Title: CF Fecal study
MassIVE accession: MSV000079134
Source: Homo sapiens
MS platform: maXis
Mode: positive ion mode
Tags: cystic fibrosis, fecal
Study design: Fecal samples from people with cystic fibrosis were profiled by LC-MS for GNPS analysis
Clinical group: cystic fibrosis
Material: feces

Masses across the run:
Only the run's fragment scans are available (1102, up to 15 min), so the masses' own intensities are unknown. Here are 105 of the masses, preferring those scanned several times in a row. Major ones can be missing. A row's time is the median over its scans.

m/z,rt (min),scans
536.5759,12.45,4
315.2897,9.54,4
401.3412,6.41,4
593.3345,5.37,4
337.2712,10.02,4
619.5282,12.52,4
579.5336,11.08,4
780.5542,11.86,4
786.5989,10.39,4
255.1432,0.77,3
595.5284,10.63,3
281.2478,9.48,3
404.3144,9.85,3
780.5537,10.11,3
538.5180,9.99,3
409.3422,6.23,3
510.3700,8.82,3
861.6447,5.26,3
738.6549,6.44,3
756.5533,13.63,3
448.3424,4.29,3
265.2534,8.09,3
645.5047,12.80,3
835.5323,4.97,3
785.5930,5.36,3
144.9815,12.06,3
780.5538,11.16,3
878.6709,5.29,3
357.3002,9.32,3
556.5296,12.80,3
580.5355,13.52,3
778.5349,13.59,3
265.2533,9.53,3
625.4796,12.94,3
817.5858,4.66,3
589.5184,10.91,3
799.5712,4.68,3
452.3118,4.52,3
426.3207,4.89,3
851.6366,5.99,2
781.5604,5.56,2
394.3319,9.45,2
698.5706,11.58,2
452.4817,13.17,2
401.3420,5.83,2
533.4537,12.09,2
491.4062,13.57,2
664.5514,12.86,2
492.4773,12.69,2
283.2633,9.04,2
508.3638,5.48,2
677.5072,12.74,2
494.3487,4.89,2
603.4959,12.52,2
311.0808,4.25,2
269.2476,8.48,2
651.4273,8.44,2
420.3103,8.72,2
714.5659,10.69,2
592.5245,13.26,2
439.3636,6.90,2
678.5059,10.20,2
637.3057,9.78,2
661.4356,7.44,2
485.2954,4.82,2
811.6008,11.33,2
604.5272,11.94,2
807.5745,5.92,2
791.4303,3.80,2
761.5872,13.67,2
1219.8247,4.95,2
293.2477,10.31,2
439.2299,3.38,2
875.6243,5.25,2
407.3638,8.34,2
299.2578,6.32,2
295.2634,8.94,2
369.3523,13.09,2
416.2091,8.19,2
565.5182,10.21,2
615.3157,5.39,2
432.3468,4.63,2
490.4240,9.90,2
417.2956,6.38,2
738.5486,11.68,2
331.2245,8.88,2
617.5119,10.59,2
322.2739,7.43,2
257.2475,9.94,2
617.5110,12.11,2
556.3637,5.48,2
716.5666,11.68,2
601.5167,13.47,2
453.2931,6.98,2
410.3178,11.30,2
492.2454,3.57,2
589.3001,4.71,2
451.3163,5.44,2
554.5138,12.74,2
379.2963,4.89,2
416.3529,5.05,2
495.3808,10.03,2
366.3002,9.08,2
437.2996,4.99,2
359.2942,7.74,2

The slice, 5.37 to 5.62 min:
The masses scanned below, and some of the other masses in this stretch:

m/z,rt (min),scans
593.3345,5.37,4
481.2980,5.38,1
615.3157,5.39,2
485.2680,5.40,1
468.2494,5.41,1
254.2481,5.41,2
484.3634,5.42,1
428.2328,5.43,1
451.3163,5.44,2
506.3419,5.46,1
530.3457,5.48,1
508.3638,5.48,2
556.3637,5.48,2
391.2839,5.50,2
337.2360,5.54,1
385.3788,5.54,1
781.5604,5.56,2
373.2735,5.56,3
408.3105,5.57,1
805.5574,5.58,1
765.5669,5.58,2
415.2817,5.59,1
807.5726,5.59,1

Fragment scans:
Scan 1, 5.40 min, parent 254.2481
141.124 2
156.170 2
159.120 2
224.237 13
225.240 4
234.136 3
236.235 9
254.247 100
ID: The ion is C16H32NO+. Estimated probability 0.97.
Assigned peaks: 254.247 precursor | 236.235 C16H30N+ (H2O lost) | 224.237 C15H30N+ (CH2O lost)

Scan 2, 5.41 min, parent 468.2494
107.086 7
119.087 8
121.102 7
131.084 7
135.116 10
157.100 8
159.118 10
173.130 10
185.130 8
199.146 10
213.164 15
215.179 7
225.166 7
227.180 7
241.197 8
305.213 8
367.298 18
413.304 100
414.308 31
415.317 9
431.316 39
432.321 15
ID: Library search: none. No confident formula. Small ions: 135.116 C10H15+, 107.086 C8H11+.

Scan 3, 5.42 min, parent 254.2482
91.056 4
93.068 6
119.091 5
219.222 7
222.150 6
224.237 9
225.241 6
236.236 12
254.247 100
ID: The ion is C16H32NO+.

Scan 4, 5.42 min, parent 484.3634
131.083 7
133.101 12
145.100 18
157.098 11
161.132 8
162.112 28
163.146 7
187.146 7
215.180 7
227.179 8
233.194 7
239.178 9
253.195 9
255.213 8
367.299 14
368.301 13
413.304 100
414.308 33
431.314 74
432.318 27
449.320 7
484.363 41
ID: The ion is C27H50NO6+. Estimated probability 0.99. Likely class: Steroids and steroid derivatives.
Assigned peaks: 484.363 precursor | 431.314 C27H43O4+ (2 H2O + NH3 lost) | 413.304 C27H41O3+ | 367.299 C26H39O+ | 253.195 C19H25+ | 239.178 C18H23+ | 227.179 C17H23+ | 215.180 C16H23+ | 162.112 C7H16NO3+ | 161.132 C12H17+ | 145.100 C11H13+ | 133.101 C10H13+

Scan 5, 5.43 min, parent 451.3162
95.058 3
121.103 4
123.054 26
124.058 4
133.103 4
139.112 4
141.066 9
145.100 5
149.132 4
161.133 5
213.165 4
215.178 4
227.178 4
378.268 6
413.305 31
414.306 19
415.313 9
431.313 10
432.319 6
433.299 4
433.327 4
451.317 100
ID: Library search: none. No confident formula. Small ions: 149.132 C11H17+, 145.100 C11H13+, 139.112 C9H15O+.

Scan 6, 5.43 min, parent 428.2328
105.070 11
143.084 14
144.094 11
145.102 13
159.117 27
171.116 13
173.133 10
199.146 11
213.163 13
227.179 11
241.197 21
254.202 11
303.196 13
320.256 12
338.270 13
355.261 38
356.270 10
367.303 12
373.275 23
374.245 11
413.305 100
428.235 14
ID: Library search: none. No confident formula. Small ions: 171.116 C13H15+, 159.117 C12H15+, 143.084 C11H11+, 105.070 C8H9+.

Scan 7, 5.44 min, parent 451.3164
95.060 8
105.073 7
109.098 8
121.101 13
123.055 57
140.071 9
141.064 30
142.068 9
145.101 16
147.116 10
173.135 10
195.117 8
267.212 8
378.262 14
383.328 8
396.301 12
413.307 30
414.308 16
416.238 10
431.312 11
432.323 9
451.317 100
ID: Best ion formula, uncertain: C25H43N2O5+.

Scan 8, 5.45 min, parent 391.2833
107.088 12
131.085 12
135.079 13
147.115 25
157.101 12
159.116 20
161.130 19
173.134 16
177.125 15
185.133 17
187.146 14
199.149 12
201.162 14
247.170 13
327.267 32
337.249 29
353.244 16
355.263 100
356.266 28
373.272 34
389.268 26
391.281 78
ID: The ion is C24H39O4+.

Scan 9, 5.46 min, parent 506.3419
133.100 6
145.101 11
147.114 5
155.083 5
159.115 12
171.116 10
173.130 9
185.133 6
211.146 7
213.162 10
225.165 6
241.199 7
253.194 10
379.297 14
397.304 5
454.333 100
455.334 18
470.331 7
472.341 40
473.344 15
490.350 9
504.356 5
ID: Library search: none. No confident formula. Small ions: 171.116 C13H15+, 145.101 C11H13+, 133.100 C10H13+.

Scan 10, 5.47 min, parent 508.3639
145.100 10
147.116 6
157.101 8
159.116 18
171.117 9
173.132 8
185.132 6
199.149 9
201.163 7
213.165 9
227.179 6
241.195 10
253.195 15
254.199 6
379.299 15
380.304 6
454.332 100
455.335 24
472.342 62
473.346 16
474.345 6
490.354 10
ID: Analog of trihydroxycholestanoic acid (CC(CCCC(C)C1CCC2C3C(O)CC4CC(O)CCC4(C)C3CC(O)C12C)C(=O)O); mass difference +57.0215, +C2H3NO. So [M+H]+ of C29H49NO6. The formula is firmer than the structure.
Assigned peaks: 472.342 C29H46NO4+ (2 H2O lost) | 454.332 C29H44NO3+ (3 H2O lost) | 379.299 C27H39O+ | 253.195 C19H25+ | 241.195 C18H25+ | 201.163 C15H21+ | 185.132 C14H17+ | 173.132 C13H17+ | 171.117 C13H15+ | 159.116 C12H15+ | 157.101 C12H13+ | 147.116 C11H15+ | 145.100 C11H13+

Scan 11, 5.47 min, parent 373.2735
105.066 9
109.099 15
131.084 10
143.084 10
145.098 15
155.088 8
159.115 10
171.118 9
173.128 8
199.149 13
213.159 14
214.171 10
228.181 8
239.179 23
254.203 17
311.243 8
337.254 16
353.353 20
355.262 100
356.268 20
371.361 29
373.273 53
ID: The ion is C24H37O3+.

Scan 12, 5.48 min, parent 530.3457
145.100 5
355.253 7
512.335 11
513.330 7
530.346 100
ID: Comes out with scan 10, and together they fit one molecule, C29H49NO6, as [M+H]+ there and [M+Na]+ here. That would make the ion C29H49NNaO6+.

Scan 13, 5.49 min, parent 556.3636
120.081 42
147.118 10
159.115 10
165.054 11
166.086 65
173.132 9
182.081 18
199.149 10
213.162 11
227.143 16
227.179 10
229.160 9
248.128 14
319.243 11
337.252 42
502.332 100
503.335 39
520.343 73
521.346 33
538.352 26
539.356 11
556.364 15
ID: Level 3: C33H49NO6 | [M+H]+ | Phe-CA or isomer | C1(O)CCC2(C)C(C1)CC(O)C1C2CC(O)C2(C)C(C(C)CCC(=O)NC(Cc3ccccc3)C(=O)O)CCC12.
Assigned peaks: 556.364 precursor | 520.343 C33H46NO4+ (2 H2O lost) | 502.332 C33H44NO3+ (3 H2O lost) | 337.252 C24H33O+ | 319.243 C24H31+ | 248.128 C14H18NO3+ | 227.179 C17H23+ | 227.143 C16H19O+ | 166.086 C9H12NO2+ | 120.081 C8H10N+

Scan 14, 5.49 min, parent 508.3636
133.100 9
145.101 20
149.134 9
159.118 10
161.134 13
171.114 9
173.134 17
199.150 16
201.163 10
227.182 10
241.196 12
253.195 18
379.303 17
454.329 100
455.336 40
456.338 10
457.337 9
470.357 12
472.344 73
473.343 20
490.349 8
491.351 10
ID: Ion C29H50NO6+, likely [M+H]+ of C29H49NO6; structure open. Estimated probability 0.70. Likely class: Steroids and steroid derivatives. A better scan would help confirm this.
Assigned peaks: 490.349 C29H48NO5+ (H2O lost) | 455.336 C26H47O6+ (C3H3N lost) | 454.329 C29H44NO3+ (3 H2O lost) | 379.303 C20H43O6+ (C9H7N lost) | 253.195 C19H25+ | 201.163 C15H21+ | 145.101 C11H13+ | 133.100 C10H13+

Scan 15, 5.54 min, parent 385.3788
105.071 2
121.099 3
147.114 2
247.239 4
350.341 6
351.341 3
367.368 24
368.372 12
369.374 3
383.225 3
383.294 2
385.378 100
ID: Best ion formula, uncertain: C23H49N2O2+. Estimated probability 0.90.
Ranked candidates for C23H48N2O2 [M+H]+: CCCCCCCCCCCCCCCCC(O)CC(=O)NCCCCN (in silico): 4% | CCCCCCCCCCCCCCCC(O)CC(=O)NCCCCCN (in silico): 3% | CCCCCCCCCCCCCCCCCC(O)CC(=O)NCCCN (in silico): 3% | none of these: 90%
Assigned peaks: 385.378 precursor | 367.368 C23H47N2O+ (H2O lost) | 350.341 C23H44NO+ (H2O + NH3 lost)

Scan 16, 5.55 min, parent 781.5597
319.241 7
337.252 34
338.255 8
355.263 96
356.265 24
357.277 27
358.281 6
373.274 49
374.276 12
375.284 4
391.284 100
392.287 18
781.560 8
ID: The ion is C48H77O8+. Estimated probability 1.00. Likely class: Steroids and steroid derivatives.
Assigned peaks: 781.560 precursor | 391.284 C24H39O4+ | 373.274 C24H37O3+ | 357.277 C24H37O2+ | 355.263 C24H35O2+ | 337.252 C24H33O+ | 319.241 C24H31+

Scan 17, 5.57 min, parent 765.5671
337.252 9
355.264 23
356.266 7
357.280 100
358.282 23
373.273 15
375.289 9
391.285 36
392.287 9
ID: Best ion formula, uncertain: C48H77O7+. Estimated probability 0.76.
Assigned peaks: 391.285 C24H39O4+ | 375.289 C24H39O3+ | 373.273 C24H37O3+ | 357.280 C24H37O2+ | 355.264 C24H35O2+ | 337.252 C24H33O+

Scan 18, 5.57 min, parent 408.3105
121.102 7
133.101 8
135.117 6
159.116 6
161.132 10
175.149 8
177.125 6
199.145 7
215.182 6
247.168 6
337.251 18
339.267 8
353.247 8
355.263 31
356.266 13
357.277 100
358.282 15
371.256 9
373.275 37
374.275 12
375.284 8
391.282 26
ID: Ion C24H42NO4+, likely [M+NH4]+ of C24H38O4; structure open.

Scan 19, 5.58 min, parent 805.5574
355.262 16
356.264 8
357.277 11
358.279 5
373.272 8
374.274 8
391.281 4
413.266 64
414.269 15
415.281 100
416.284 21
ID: [M+Na]+ of C48H78O8; a weak lead is CC(CCC(=O)O)C1CCC2C3C(O)CC4CC(OC(=O)CCC(C)C5CCC6C7C(O)CC8CC(O)CCC8(C)C7CC(O)C56C)CCC4(C)C3CCC12C or something close to it. This ion alone may not settle the call. Estimated probability 0.51.
Assigned peaks: 391.281 C22H40NaO4+

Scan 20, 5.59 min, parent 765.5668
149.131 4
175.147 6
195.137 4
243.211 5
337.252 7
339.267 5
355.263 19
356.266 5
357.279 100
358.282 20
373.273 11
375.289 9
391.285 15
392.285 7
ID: Comes out with scan 19, and the two masses fit one molecule, C48H78O8, as [M+Na]+ there and [M+H-H2O]+ here. So this ion is probably C48H77O7+.
Assigned peaks: 391.285 C24H39O4+ | 375.289 C24H39O3+ | 373.273 C24H37O3+ | 357.279 C24H37O2+ | 355.263 C24H35O2+ | 339.267 C24H35O+ | 337.252 C24H33O+ | 243.211 C18H27+ | 195.137 C12H19O2+ | 175.147 C13H19+ | 149.131 C11H17+

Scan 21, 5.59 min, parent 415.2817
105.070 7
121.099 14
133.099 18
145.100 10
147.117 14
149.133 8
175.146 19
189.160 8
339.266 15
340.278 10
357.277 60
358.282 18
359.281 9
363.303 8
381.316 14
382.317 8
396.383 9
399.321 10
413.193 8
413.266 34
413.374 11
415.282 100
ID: [M+Na]+ of C24H40O4; a weak lead is Deoxycholic acid, CC(CCC(=O)O)C1CCC2C3CCC4CC(O)CCC4(C)C3CC(O)C12C or something close to it. Estimated probability 0.58. Likely class: Steroids and steroid derivatives.
Ranked candidates for C24H40O4 [M+Na]+: Deoxycholic acid, CC(CCC(=O)O)C1CCC2C3CCC4CC(O)CCC4(C)C3CC(O)C12C: 7% | ChenoDeoxyCholic acid, CC(CCC(=O)O)C1CCC2C3C(O)CC4CC(O)CCC4(C)C3CCC12C: 5% | Hyodeoxycholic acid, CC(CCC(=O)O)C1CCC2C3CC(O)C4CC(O)CCC4(C)C3CCC12C: 3% | none of these: 85%
Assigned peaks: 415.282 precursor | 149.133 C11H17+ | 147.117 C11H15+ | 105.070 C8H9+

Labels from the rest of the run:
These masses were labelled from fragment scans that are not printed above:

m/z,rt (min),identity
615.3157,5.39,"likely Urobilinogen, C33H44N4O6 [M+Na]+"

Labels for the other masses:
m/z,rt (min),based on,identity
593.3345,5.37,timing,probably [M+H]+ of the molecule that gives 615.3157 (likely Urobilinogen)
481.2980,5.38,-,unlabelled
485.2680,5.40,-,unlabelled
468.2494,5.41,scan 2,unlabelled
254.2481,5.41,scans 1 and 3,C16H32NO+
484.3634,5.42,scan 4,C27H50NO6+
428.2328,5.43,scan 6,unlabelled
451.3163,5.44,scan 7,tentatively C25H43N2O5+
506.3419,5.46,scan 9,unlabelled
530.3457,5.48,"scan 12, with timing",probably [M+Na]+ of the molecule that gives 508.3638 (C29H49NO6)
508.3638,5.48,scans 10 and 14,probably C29H49NO6 [M+H]+
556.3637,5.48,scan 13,"tentatively Phe-CA or an isomer, C33H49NO6 [M+H]+"
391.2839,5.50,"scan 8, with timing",probably [M+H]+ of the molecule that gives 408.3105 (C24H38O4)
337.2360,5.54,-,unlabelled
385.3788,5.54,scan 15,tentatively C23H49N2O2+
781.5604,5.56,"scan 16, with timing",probably [2M+H]+ of the molecule that gives 408.3105 (C24H38O4)
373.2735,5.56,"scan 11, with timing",probably [M+H-H2O]+ of the molecule that gives 408.3105 (C24H38O4)
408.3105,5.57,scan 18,probably C24H38O4 [M+NH4]+
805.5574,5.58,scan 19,"tentatively CC(CCC(=O)O)C1CCC2C3C(O)CC4CC(OC(=O)CCC(C)C5CCC6C7C(O)CC8CC(O)CCC8(C)C7CC(O)C56C)CCC4(C)C3CCC12C or an isomer, C48H78O8 [M+Na]+"
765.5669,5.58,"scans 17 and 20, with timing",probably [M+H-H2O]+ of the molecule that gives 805.5574 (C48H78O8)
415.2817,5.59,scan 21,"tentatively Deoxycholic acid or an isomer, C24H40O4 [M+Na]+"
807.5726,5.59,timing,probably [2M+Na]+ of the molecule that gives 415.2817 (tentatively Deoxycholic acid or an isomer)

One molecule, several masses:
- At 5.39 min, 2 masses probably come from one molecule, likely Urobilinogen (C33H44N4O6): 615.3157 [M+Na]+ and 593.3345 [M+H]+.
- At 5.48 min, 2 masses probably come from one molecule, C29H49NO6: 508.3638 [M+H]+ and 530.3457 [M+Na]+.
- At 5.57 min, 4 masses probably come from one molecule, C24H38O4: 408.3105 [M+NH4]+, 391.2839 [M+H]+, 373.2735 [M+H-H2O]+ and 781.5604 [2M+H]+.
- At 5.58 min, 2 masses probably come from one molecule, tentatively CC(CCC(=O)O)C1CCC2C3C(O)CC4CC(OC(=O)CCC(C)C5CCC6C7C(O)CC8CC(O)CCC8(C)C7CC(O)C56C)CCC4(C)C3CCC12C or an isomer (C48H78O8): 805.5574 [M+Na]+ and 765.5669 [M+H-H2O]+.
- At 5.59 min, 2 masses probably come from one molecule, tentatively Deoxycholic acid or an isomer (C24H40O4): 415.2817 [M+Na]+ and 807.5726 [2M+Na]+.